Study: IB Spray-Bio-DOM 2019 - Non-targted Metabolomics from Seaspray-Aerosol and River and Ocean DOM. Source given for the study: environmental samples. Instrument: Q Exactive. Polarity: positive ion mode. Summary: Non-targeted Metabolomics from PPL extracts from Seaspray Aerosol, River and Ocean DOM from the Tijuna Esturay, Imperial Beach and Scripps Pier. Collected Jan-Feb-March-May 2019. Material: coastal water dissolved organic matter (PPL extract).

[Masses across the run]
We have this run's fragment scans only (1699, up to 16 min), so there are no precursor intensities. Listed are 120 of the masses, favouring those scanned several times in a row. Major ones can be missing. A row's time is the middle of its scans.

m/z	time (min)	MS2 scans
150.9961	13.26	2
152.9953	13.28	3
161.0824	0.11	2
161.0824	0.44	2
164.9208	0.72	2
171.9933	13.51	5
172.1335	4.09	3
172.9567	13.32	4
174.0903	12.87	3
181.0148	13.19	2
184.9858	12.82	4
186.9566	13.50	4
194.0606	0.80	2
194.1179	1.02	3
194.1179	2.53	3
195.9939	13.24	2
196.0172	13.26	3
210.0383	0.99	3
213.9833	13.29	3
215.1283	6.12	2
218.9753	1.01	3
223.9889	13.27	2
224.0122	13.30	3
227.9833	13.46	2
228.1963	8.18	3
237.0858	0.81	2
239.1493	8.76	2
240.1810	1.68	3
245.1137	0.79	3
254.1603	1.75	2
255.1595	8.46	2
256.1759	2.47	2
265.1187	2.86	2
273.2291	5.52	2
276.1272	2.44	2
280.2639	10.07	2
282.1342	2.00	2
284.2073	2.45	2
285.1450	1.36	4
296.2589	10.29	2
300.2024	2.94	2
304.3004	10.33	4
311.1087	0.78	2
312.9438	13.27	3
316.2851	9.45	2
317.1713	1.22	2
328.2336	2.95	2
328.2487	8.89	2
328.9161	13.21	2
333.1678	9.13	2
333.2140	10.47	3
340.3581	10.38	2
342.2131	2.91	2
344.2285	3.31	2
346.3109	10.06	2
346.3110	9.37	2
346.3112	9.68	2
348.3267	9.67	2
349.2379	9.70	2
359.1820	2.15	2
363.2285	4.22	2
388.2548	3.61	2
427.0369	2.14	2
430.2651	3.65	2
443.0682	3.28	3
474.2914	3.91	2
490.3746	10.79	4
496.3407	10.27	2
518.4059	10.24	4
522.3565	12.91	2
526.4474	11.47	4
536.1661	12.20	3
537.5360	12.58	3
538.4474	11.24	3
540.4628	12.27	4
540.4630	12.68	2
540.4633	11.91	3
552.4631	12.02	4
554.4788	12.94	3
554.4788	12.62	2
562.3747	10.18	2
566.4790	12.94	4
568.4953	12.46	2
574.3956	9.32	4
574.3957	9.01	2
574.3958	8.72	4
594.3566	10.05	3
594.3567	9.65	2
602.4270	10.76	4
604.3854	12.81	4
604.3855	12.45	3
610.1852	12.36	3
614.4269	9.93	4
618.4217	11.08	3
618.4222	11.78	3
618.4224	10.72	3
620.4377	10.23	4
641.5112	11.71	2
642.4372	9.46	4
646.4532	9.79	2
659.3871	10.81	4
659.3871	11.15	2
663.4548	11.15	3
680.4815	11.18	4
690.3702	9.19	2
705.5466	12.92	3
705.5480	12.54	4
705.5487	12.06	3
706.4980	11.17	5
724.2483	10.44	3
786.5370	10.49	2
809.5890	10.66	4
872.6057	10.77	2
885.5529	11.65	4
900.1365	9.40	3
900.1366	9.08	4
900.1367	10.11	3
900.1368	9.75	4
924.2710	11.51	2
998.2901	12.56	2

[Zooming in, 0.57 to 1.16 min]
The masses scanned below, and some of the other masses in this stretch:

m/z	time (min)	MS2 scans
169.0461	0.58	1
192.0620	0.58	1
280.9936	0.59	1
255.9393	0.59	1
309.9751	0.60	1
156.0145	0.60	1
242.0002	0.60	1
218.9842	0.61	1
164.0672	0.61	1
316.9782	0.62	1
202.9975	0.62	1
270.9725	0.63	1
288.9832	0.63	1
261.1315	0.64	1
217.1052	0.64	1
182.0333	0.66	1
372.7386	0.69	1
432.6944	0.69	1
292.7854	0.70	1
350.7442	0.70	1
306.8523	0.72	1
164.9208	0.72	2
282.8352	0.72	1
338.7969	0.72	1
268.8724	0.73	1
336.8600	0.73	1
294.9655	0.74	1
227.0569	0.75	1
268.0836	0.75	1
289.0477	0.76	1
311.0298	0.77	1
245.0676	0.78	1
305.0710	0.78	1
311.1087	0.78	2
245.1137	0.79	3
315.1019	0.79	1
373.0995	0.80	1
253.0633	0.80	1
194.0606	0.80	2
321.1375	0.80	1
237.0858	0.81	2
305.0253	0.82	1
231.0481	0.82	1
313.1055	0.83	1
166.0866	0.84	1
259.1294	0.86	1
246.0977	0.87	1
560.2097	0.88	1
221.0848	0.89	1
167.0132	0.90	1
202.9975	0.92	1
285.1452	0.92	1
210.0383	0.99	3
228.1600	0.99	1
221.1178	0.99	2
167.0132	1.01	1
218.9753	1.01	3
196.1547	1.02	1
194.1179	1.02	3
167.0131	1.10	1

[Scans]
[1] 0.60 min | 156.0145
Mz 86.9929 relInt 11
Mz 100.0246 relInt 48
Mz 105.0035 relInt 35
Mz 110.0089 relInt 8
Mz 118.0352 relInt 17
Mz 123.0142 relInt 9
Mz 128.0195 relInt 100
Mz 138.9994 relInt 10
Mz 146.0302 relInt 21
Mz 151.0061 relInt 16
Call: Probably not a sample metabolite as such: magnesium adduct ion, MgC4H6NO4+. Confidence 0.95.

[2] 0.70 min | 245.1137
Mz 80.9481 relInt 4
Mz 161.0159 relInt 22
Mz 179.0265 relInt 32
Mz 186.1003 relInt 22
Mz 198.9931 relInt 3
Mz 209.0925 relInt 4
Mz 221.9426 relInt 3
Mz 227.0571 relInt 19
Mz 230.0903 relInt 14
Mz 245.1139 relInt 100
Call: The ion is C10H17N2O5+. This scan alone may not settle the call.

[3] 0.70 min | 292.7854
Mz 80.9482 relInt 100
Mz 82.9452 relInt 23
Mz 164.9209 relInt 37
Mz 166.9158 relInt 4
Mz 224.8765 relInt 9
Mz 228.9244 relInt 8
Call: Reads as inorganic or metal-containing ion. Confidence 0.80.

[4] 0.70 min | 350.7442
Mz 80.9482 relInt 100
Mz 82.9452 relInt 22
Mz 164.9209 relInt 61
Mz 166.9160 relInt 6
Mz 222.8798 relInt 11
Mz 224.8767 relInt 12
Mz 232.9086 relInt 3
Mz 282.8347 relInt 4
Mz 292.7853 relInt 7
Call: Reads as inorganic or metal-containing ion. Confidence 0.80.

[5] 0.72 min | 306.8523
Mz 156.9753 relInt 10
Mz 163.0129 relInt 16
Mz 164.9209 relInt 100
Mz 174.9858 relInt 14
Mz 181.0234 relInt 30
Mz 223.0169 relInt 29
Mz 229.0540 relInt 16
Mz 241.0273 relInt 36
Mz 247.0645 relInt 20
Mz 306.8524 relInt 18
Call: Reads as inorganic or metal-containing ion. This scan alone may not settle the call. Confidence 0.78.

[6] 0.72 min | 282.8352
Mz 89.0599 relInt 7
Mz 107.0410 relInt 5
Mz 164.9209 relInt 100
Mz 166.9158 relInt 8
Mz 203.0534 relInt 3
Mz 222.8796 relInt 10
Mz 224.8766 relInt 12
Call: Reads as inorganic or metal-containing ion. Confidence 0.80.

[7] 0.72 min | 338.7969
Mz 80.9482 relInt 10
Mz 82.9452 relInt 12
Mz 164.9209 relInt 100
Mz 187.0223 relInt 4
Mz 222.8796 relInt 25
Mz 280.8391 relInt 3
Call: Reads as inorganic or metal-containing ion. Confidence 0.80.

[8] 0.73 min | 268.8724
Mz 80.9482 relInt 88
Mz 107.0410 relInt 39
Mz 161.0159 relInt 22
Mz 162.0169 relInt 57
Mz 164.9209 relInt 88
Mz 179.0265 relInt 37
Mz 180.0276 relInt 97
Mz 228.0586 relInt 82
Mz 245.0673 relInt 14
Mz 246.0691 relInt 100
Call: Reads as inorganic or metal-containing ion. This scan alone may not settle the call. Confidence 0.78.

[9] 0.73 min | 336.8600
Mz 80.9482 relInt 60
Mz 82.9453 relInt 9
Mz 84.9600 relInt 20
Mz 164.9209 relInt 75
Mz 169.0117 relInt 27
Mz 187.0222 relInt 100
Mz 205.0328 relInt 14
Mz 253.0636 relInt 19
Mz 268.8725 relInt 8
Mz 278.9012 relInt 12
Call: Reads as inorganic or metal-containing ion. This scan alone may not settle the call. Confidence 0.78.

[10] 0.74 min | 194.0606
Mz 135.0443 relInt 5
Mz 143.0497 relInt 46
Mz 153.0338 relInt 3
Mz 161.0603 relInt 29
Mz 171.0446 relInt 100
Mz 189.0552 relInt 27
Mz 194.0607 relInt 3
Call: Probably not a sample metabolite as such: calcium adduct ion, CaC7H12N3O+. Confidence 0.75.

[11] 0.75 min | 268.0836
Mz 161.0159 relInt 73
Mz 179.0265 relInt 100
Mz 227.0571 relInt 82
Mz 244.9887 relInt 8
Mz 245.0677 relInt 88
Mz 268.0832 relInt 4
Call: Probably not a sample metabolite as such: calcium adduct ion, CaC9H19NO4Na+. Confidence 0.68.

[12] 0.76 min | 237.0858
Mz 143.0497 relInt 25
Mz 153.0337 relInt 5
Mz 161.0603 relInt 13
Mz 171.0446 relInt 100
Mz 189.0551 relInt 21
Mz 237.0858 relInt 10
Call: Probably not a sample metabolite as such: calcium adduct ion, CaC11H19NS+. Confidence 0.50.

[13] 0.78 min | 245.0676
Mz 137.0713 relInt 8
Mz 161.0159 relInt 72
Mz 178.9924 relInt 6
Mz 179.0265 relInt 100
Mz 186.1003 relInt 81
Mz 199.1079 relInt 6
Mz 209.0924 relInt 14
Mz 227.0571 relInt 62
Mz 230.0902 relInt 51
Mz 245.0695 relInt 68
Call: Mass differences fit H2O to 227.0571. Low-mass fragments fit 137.0713 C7H9N2O+.

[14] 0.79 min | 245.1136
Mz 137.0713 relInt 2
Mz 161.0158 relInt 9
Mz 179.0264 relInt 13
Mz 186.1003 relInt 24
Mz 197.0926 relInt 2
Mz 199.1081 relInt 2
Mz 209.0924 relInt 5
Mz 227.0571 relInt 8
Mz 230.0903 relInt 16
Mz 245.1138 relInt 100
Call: [M+H]+ of C10H16N2O5; best candidate, uncertain: Palythine, COC1=C(N)CC(O)(CO)CC1=NCC(=O)O. Confidence 0.56. Likely class: Carboxylic acids and derivatives.
Structure candidates for C10H16N2O5 [M+H]+, most likely first: 0.56 Palythine, COC1=C(N)CC(O)(CO)CC1=NCC(=O)O | 0.44 other
Peak formulas, by exact mass: 137.0713 C7H9N2O+ loss of C3H8O4 | 197.0926 C9H13N2O3+ loss of CH4O2 | 199.1081 C9H15N2O3+ loss of CH2O2 | 209.0924 C10H13N2O3+ loss of 2 H2O | 230.0903 C9H14N2O5+• | 245.1138 precursor

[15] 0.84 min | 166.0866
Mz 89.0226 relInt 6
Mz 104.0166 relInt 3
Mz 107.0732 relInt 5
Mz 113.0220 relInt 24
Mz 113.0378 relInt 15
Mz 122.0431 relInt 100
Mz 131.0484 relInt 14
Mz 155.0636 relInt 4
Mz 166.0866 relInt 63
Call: The ion is C9H12NO2+. This scan alone may not settle the call. Some main peaks are unassigned, so the spectrum may be mixed.

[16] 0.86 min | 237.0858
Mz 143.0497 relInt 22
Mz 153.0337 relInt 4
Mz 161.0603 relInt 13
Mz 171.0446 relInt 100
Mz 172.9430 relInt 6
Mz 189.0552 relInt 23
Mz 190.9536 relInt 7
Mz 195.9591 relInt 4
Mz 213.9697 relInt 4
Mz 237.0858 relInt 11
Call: Probably not a sample metabolite as such: calcium adduct ion, CaC11H19NS+. Confidence 0.50.

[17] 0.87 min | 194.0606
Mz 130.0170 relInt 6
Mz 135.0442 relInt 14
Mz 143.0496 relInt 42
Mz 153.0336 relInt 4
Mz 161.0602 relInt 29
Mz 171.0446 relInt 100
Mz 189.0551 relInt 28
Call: Probably not a sample metabolite as such: calcium adduct ion, CaC7H12N3O+. Confidence 0.75.

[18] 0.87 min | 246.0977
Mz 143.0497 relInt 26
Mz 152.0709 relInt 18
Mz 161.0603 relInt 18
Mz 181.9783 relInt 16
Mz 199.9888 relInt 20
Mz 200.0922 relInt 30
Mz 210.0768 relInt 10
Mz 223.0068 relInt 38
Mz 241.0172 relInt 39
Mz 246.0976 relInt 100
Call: Likely formula C10H15NO6 ([M+H]+, ion C10H16NO6+).

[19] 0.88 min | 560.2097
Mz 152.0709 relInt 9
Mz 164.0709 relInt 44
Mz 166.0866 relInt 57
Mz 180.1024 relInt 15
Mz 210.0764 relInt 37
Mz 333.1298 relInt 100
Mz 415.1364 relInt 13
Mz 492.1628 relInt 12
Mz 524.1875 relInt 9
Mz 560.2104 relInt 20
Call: Tentative formulas, best first: C23H34N3O13+ 0.33. Low-mass fragments fit 166.0866 C9H12NO2+, 152.0709 C8H10NO2+.

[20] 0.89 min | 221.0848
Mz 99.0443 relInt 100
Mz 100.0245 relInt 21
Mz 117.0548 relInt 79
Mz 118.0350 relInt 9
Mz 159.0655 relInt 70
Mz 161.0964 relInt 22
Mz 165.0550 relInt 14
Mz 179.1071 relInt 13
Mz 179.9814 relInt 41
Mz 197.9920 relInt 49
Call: Tentative composition C9H17O4S+. This scan alone may not settle the call. Confidence 0.73.
Peak formulas, by exact mass: 99.0443 C5H7O2+ loss of C4H10O2S | 117.0548 C5H9O3+ loss of C4H8OS | 159.0655 C7H11O4+ loss of C2H6S

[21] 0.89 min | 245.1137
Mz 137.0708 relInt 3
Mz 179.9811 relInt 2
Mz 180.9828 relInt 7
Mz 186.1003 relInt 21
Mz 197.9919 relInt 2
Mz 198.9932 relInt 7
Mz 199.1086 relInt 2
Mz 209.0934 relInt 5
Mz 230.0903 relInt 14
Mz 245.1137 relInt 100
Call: [M+H]+ of C10H16N2O5; best candidate, uncertain: Palythine, COC1=C(N)CC(O)(CO)CC1=NCC(=O)O. Confidence 0.55. Likely class: Carboxylic acids and derivatives.
Structure candidates for C10H16N2O5 [M+H]+, most likely first: 0.55 Palythine, COC1=C(N)CC(O)(CO)CC1=NCC(=O)O | 0.45 other
Peak formulas, by exact mass: 137.0708 C7H9N2O+ loss of C3H8O4 | 199.1086 C9H15N2O3+ loss of CH2O2 | 209.0934 C10H13N2O3+ loss of 2 H2O | 230.0903 C9H14N2O5+• | 245.1137 precursor

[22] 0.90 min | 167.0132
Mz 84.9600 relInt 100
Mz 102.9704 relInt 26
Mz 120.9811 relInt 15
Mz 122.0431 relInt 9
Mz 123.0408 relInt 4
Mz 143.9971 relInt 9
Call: Reads as inorganic or metal-containing ion. Confidence 0.80.

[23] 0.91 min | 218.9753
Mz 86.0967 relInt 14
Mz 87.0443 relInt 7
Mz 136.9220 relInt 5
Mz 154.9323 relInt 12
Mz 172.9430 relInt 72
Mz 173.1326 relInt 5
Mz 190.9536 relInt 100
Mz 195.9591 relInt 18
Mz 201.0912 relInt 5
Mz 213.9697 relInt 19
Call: Reads as inorganic or metal-containing ion. Confidence 0.80.

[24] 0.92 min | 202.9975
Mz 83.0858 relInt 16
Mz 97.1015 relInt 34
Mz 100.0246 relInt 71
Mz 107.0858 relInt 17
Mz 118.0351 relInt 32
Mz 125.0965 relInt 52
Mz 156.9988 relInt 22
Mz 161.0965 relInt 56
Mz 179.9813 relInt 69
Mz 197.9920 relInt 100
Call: No confident match or formula.

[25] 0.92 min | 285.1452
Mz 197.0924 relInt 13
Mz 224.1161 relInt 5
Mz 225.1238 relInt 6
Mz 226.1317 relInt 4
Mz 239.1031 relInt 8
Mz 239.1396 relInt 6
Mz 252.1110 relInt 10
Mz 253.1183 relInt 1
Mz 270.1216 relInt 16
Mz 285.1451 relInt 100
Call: [M+H]+ of C13H20N2O5, probably Palythene, CC=CNC1=C(OC)C(=NCC(=O)O)CC(O)(CO)C1. Confidence 0.76. Likely class: Carboxylic acids and derivatives.
Structure candidates for C13H20N2O5 [M+H]+, most likely first: 0.76 Palythene, CC=CNC1=C(OC)C(=NCC(=O)O)CC(O)(CO)C1 | 0.24 other
Peak formulas, by exact mass: 197.0924 C9H13N2O3+ loss of C4H8O2 | 224.1161 C11H16N2O3+• | 225.1238 C11H17N2O3+ from *N=C1CC(O)(CO)CC(NC=CC)=C1OC | 226.1317 C11H18N2O3+• | 239.1031 C11H15N2O4+ loss of C2H6O | 239.1396 C12H19N2O3+ loss of CH2O2 | 252.1110 C12H16N2O4+• | 253.1183 C12H17N2O4+ loss of CH4O | 270.1216 C12H18N2O5+• | 285.1451 precursor

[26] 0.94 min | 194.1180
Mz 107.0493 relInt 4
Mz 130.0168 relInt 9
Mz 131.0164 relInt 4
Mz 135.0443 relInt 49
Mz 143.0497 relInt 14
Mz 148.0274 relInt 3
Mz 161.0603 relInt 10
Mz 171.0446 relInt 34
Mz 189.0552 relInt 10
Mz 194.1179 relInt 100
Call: The ion is C11H16NO2+. This scan alone may not settle the call.

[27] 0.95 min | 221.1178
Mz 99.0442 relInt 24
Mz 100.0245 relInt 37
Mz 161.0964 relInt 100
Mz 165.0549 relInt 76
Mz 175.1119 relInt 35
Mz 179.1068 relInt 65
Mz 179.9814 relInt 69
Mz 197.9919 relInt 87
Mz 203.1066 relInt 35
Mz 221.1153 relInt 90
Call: Mass differences fit H2O to 203.1066, C2H2O to 179.1068, C4H8 to 165.0549, C2H4O2 to 161.0964. Low-mass fragments fit 99.0442 C5H7O2+.

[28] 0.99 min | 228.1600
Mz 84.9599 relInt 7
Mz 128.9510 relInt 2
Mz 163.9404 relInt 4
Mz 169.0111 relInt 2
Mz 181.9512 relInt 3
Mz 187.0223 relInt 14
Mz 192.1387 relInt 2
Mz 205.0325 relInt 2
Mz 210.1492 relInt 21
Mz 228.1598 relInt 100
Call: Tentative composition C12H22NO3+.

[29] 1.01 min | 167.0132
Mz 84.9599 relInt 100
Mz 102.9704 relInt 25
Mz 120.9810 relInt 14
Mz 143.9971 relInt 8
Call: Reads as inorganic or metal-containing ion. Confidence 0.80.

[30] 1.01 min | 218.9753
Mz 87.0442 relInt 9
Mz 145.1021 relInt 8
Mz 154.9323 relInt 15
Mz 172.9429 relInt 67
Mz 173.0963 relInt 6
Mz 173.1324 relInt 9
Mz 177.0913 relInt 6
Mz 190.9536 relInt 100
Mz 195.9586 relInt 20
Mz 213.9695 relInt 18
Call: Reads as inorganic or metal-containing ion. Confidence 0.80.

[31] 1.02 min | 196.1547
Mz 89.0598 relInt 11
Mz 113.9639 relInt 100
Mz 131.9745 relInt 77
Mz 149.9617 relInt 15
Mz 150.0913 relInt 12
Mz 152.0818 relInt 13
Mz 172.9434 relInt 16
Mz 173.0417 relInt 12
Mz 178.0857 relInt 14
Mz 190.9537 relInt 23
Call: Reads as inorganic or metal-containing ion. This scan alone may not settle the call. Confidence 0.78.

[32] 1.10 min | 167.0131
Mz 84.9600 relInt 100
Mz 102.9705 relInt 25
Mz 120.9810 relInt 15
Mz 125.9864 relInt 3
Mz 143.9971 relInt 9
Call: Reads as inorganic or metal-containing ion. Confidence 0.80.

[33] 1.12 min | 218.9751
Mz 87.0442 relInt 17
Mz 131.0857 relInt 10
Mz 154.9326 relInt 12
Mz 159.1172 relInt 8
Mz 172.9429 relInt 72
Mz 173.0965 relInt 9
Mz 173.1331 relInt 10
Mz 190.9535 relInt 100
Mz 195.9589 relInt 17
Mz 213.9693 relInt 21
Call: Reads as inorganic or metal-containing ion. This scan alone may not settle the call. Confidence 0.78.

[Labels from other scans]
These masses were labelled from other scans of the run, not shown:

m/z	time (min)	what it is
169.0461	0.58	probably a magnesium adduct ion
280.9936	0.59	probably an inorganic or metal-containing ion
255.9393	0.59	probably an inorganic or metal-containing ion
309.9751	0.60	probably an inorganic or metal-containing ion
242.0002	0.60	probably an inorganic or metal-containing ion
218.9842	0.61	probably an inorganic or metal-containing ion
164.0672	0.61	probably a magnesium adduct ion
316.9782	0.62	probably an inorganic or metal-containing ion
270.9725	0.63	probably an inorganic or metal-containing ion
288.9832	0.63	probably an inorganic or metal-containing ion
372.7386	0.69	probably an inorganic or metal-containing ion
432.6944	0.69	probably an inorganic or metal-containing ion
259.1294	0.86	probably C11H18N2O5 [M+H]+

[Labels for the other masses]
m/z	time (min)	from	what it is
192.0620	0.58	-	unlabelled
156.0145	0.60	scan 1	probably a magnesium adduct ion
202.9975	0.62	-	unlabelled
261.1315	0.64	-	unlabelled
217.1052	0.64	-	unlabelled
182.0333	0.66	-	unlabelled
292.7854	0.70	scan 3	probably an inorganic or metal-containing ion
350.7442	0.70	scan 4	probably an inorganic or metal-containing ion
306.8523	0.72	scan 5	probably an inorganic or metal-containing ion
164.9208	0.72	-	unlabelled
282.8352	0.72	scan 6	probably an inorganic or metal-containing ion
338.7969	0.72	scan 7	probably an inorganic or metal-containing ion
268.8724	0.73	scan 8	probably an inorganic or metal-containing ion
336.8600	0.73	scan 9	probably an inorganic or metal-containing ion
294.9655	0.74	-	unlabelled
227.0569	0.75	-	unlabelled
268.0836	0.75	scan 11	probably a calcium adduct ion
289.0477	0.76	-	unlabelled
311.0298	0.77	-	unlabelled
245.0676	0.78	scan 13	unlabelled
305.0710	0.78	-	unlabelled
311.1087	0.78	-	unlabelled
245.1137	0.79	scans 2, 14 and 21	tentatively Palythine, C10H16N2O5 [M+H]+
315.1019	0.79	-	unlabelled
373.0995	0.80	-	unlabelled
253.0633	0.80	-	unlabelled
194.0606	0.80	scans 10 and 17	probably a calcium adduct ion
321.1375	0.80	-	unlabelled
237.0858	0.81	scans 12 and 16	probably a calcium adduct ion
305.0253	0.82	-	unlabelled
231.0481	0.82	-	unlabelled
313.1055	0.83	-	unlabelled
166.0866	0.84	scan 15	probably C9H12NO2+ (the spectrum may be mixed)
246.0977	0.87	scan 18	probably C10H15NO6 [M+H]+
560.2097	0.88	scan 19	unlabelled
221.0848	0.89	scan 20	tentatively C9H17O4S+
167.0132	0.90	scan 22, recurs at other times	probably an inorganic or metal-containing ion (perhaps background, or a peak's tail)
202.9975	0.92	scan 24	unlabelled
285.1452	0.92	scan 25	likely Palythene, C13H20N2O5 [M+H]+
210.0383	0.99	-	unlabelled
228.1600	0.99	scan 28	tentatively C12H22NO3+
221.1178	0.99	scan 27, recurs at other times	unlabelled (perhaps background, or a peak's tail)
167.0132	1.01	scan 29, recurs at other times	probably an inorganic or metal-containing ion (perhaps background, or a peak's tail)
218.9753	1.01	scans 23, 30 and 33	probably an inorganic or metal-containing ion
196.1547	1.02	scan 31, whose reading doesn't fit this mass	unlabelled
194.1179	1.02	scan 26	probably C11H16NO2+
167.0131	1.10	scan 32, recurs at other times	probably an inorganic or metal-containing ion (perhaps background, or a peak's tail)